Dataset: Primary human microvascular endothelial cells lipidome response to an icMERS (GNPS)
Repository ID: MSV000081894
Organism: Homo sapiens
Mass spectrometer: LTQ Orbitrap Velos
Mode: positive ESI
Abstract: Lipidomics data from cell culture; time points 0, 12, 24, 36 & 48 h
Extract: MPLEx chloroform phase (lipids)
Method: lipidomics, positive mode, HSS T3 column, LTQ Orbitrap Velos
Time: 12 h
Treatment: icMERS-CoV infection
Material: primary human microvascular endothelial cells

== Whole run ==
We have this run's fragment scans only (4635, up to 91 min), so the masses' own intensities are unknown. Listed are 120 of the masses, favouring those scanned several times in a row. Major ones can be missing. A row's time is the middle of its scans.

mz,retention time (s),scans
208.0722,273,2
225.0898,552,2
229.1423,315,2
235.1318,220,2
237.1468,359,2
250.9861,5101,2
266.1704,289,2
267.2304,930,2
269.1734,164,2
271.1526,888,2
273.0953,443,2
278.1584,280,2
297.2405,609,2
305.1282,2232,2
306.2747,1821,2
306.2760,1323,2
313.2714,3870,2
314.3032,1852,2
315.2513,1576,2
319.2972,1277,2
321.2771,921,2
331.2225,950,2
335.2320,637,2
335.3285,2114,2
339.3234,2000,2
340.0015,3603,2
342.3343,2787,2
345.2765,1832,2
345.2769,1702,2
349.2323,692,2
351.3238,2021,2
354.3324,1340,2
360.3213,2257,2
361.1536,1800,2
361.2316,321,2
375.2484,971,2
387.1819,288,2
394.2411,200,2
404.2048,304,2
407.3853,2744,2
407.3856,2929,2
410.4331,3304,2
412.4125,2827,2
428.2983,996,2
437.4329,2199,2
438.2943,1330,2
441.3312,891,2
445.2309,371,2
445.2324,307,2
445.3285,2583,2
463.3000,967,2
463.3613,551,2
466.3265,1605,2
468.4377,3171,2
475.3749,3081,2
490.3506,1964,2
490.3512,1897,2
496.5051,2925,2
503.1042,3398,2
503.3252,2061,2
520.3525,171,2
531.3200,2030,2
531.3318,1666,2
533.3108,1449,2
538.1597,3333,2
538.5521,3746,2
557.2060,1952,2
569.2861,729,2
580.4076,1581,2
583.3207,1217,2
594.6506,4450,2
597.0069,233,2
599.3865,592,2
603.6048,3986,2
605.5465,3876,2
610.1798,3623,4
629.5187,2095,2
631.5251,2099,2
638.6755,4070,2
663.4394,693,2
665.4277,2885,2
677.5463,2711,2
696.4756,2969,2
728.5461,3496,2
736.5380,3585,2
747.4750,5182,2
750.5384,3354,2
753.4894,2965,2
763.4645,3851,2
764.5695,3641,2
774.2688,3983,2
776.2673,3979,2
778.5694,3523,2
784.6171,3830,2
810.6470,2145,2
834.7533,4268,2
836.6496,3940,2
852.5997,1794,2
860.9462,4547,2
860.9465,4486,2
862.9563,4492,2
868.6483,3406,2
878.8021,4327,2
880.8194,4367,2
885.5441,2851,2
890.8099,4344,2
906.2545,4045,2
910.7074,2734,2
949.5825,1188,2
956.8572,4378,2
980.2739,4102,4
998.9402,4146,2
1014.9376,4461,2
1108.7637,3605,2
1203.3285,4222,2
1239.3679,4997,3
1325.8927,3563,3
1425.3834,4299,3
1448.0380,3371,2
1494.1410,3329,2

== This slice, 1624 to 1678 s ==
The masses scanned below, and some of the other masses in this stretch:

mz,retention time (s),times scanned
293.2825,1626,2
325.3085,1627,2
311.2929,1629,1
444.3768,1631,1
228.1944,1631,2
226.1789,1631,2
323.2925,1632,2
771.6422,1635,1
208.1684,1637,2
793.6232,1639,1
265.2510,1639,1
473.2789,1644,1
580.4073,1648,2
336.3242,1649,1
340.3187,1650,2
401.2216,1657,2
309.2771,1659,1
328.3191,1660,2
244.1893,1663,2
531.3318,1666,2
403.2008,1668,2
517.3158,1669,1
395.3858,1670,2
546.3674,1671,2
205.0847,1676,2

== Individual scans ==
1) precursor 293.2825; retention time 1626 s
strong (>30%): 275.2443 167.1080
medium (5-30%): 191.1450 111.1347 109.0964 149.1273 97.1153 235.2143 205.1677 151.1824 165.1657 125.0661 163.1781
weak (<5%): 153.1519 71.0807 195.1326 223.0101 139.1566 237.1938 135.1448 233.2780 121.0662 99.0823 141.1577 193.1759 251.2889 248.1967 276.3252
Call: Composition C20H37O+; not identified further. A better scan would help confirm this. Much of the strong signal is not assigned to this ion.

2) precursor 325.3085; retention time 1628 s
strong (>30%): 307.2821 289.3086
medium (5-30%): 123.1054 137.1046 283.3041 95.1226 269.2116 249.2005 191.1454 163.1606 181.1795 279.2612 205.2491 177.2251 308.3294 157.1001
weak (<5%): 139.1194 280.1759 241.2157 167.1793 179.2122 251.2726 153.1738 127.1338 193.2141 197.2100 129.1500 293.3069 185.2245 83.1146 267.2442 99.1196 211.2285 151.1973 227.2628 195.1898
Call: Composition C21H41O2+; not identified further. A better scan would help confirm this. Much of the strong signal is not assigned to this ion.

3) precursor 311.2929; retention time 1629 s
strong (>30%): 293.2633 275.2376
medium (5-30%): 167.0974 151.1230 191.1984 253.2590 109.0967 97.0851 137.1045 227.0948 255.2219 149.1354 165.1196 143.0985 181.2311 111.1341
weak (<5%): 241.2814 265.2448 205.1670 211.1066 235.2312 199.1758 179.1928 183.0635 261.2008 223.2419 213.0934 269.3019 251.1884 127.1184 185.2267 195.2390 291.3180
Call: Tentative composition C20H39O2+.

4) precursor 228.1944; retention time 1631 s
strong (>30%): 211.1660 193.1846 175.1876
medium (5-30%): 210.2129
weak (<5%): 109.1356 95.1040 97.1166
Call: Tentative composition C13H26NO2+. Much of the strong signal is not assigned to this ion.

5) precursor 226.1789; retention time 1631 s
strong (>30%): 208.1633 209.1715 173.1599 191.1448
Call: Composition C13H24NO2+; not identified further. A better scan would help confirm this. Much of the strong signal is not assigned to this ion.

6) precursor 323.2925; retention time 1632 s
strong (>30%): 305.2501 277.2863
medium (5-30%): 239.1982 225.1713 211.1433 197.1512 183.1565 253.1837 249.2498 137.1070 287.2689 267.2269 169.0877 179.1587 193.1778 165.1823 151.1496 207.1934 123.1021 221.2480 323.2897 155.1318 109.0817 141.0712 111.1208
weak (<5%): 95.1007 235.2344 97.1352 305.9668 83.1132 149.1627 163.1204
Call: Tentative composition C21H39O2+. Much of the strong signal is not assigned to this ion.

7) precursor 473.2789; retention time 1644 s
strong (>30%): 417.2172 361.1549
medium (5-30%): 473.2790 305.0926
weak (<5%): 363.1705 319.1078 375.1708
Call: Likely formula C28H41O4P ([M+H]+, ion C28H42O4P+). Estimated probability 0.92. Likely class: Organic phosphoric acids and derivatives.
Chance of each structure for C28H41O4P [M+H]+:
CC(C)(C)c1cc2c(c(C(C)(C)C)c1)OP(=O)(O)Oc1c-2cc(C(C)(C)C)cc1C(C)(C)C (49%)
CCCc1cc2c(c(C(C)(C)C)c1)OP(=O)(O)Oc1c(cc(CCC)cc1C(C)(C)C)CC2 (3%)
none of these (48%)
Peaks:
473.2790 C28H42O4P+ (precursor)
417.2172 C24H34O4P+ (loss of C4H8)
361.1549 C20H26O4P+
305.0926 C16H18O4P+

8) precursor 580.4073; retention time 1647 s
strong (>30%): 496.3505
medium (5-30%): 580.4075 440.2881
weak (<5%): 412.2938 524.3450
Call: Tentative composition C35H54N3O4+. Estimated probability 0.64.
Peaks:
580.4075 C35H54N3O4+ (precursor)
496.3505 C30H46N3O3+ (loss of C5H8O)
440.2881 C26H38N3O3+

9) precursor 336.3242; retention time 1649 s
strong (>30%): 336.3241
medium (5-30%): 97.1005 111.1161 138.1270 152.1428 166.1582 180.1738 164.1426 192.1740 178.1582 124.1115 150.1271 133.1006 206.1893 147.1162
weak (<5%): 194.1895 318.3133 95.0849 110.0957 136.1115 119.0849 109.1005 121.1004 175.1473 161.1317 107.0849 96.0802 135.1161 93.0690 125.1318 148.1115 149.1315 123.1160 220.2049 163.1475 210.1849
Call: Likely formula C22H41NO ([M+H]+, ion C22H42NO+). Estimated probability 0.81.
Peaks:
336.3241 C22H42NO+ (precursor)
318.3133 C22H40N+ (loss of H2O)
220.2049 C15H26N+
210.1849 C13H24NO+
206.1893 C14H24N+
194.1895 C13H24N+
192.1740 C13H22N+
180.1738 C12H22N+
178.1582 C12H20N+
175.1473 C13H19+
166.1582 C11H20N+
164.1426 C11H18N+
163.1475 C12H19+
161.1317 C12H17+
152.1428 C10H18N+
150.1271 C10H16N+
149.1315 C11H17+
148.1115 C10H14N+
147.1162 C11H15+
138.1270 C9H16N+
136.1115 C9H14N+
135.1161 C10H15+
133.1006 C10H13+
125.1318 C9H17+
124.1115 C8H14N+
123.1160 C9H15+
121.1004 C9H13+
119.0849 C9H11+
111.1161 C8H15+
110.0957 C7H12N+
109.1005 C8H13+
107.0849 C8H11+
97.1005 C7H13+
96.0802 C6H10N+
95.0849 C7H11+
93.0690 C7H9+

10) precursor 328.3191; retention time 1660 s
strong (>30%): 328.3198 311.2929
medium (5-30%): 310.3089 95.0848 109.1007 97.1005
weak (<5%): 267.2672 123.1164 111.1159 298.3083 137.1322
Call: Likely NAE 18:0, CCCCCCCCCCCCCCCCCC(=O)NCCO or a close isomer (C20H41NO2, [M+H]+). Estimated probability 0.70. Likely class: Organonitrogen compounds.
Peaks:
328.3198 C20H42NO2+ (precursor)
311.2929 C20H39O2+ (loss of NH3)
310.3089 C20H40NO+ (loss of H2O)
267.2672 C18H35O+ (loss of C2H7NO)
109.1007 C8H13+
97.1005 C7H13+
95.0848 C7H11+

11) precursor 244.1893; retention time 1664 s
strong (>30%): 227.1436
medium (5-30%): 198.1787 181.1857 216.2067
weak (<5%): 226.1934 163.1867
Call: Tentative composition C13H26NO3+. Much of the strong signal is not assigned to this ion.

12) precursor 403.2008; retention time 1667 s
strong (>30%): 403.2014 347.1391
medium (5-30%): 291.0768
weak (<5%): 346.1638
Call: Tentative composition C23H32O4P+. Estimated probability 0.67.
Chance of each structure for C23H31O4P [M+H]+:
Cc1cc2c(c(C(C)(C)C)c1)OP(=O)(O)Oc1c(cc(C)cc1C(C)(C)C)C2 (46%)
none of these (54%)
Peaks:
403.2014 C23H32O4P+ (precursor)
347.1391 C19H24O4P+ (loss of C4H8)
291.0768 C15H16O4P+

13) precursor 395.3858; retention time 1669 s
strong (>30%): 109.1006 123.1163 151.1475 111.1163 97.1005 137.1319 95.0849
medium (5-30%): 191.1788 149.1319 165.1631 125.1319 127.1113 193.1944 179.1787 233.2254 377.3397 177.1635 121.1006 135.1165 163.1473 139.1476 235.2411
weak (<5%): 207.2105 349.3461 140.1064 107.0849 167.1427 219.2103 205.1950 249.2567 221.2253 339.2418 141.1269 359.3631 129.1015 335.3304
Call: Likely formula C26H50O2 ([M+H]+, ion C26H51O2+). Estimated probability 0.80.
Peaks:
349.3461 C24H45O+ (loss of C2H6O)
235.2411 C17H31+
207.2105 C15H27+
193.1944 C14H25+
191.1788 C14H23+
179.1787 C13H23+
177.1635 C13H21+
165.1631 C12H21+
163.1473 C12H19+
151.1475 C11H19+
149.1319 C11H17+
139.1476 C10H19+
137.1319 C10H17+
135.1165 C10H15+
127.1113 C8H15O+
125.1319 C9H17+
123.1163 C9H15+
121.1006 C9H13+
111.1163 C8H15+
109.1006 C8H13+
97.1005 C7H13+
95.0849 C7H11+

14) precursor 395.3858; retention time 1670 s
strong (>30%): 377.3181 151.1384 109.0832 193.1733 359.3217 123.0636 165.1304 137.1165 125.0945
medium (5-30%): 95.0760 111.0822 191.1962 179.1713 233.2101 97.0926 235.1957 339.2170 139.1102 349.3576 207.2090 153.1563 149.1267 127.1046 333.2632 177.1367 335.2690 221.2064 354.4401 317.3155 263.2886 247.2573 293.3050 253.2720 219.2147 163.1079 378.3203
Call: Composition C26H51O2+; not identified further. A better scan would help confirm this. Much of the strong signal is not assigned to this ion.

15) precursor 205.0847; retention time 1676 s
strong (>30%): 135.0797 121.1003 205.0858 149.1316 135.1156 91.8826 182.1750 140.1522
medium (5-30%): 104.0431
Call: Composition C12H13O3+; not identified further. A better scan would help confirm this.

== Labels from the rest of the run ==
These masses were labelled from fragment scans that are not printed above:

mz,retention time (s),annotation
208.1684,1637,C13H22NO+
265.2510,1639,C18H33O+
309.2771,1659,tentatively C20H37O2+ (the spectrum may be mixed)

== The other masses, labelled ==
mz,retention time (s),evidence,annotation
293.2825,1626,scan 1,probably C20H37O+ (the spectrum may be mixed)
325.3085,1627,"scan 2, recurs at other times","probably C21H41O2+ (the spectrum may be mixed) (perhaps background, or a peak's tail)"
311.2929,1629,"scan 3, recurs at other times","tentatively C20H39O2+ (perhaps background, or a peak's tail)"
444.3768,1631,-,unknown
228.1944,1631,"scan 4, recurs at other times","tentatively C13H26NO2+ (the spectrum may be mixed) (perhaps background, or a peak's tail)"
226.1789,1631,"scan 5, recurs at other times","probably C13H24NO2+ (the spectrum may be mixed) (perhaps background, or a peak's tail)"
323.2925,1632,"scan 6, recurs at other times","tentatively C21H39O2+ (the spectrum may be mixed) (perhaps background, or a peak's tail)"
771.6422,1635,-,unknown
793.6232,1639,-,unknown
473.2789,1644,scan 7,probably C28H41O4P [M+H]+
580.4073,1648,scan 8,tentatively C35H54N3O4+
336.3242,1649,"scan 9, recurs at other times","probably C22H41NO [M+H]+ (perhaps background, or a peak's tail)"
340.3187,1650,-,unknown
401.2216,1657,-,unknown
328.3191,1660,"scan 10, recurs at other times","likely NAE 18:0 or an isomer, C20H41NO2 [M+H]+ (perhaps background, or a peak's tail)"
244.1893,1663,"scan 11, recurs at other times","tentatively C13H26NO3+ (the spectrum may be mixed) (perhaps background, or a peak's tail)"
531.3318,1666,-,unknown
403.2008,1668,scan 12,tentatively C23H32O4P+
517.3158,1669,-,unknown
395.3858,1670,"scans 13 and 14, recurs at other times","probably C26H50O2 [M+H]+ (perhaps background, or a peak's tail)"
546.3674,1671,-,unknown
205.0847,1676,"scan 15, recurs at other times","probably C12H13O3+ (perhaps background, or a peak's tail)"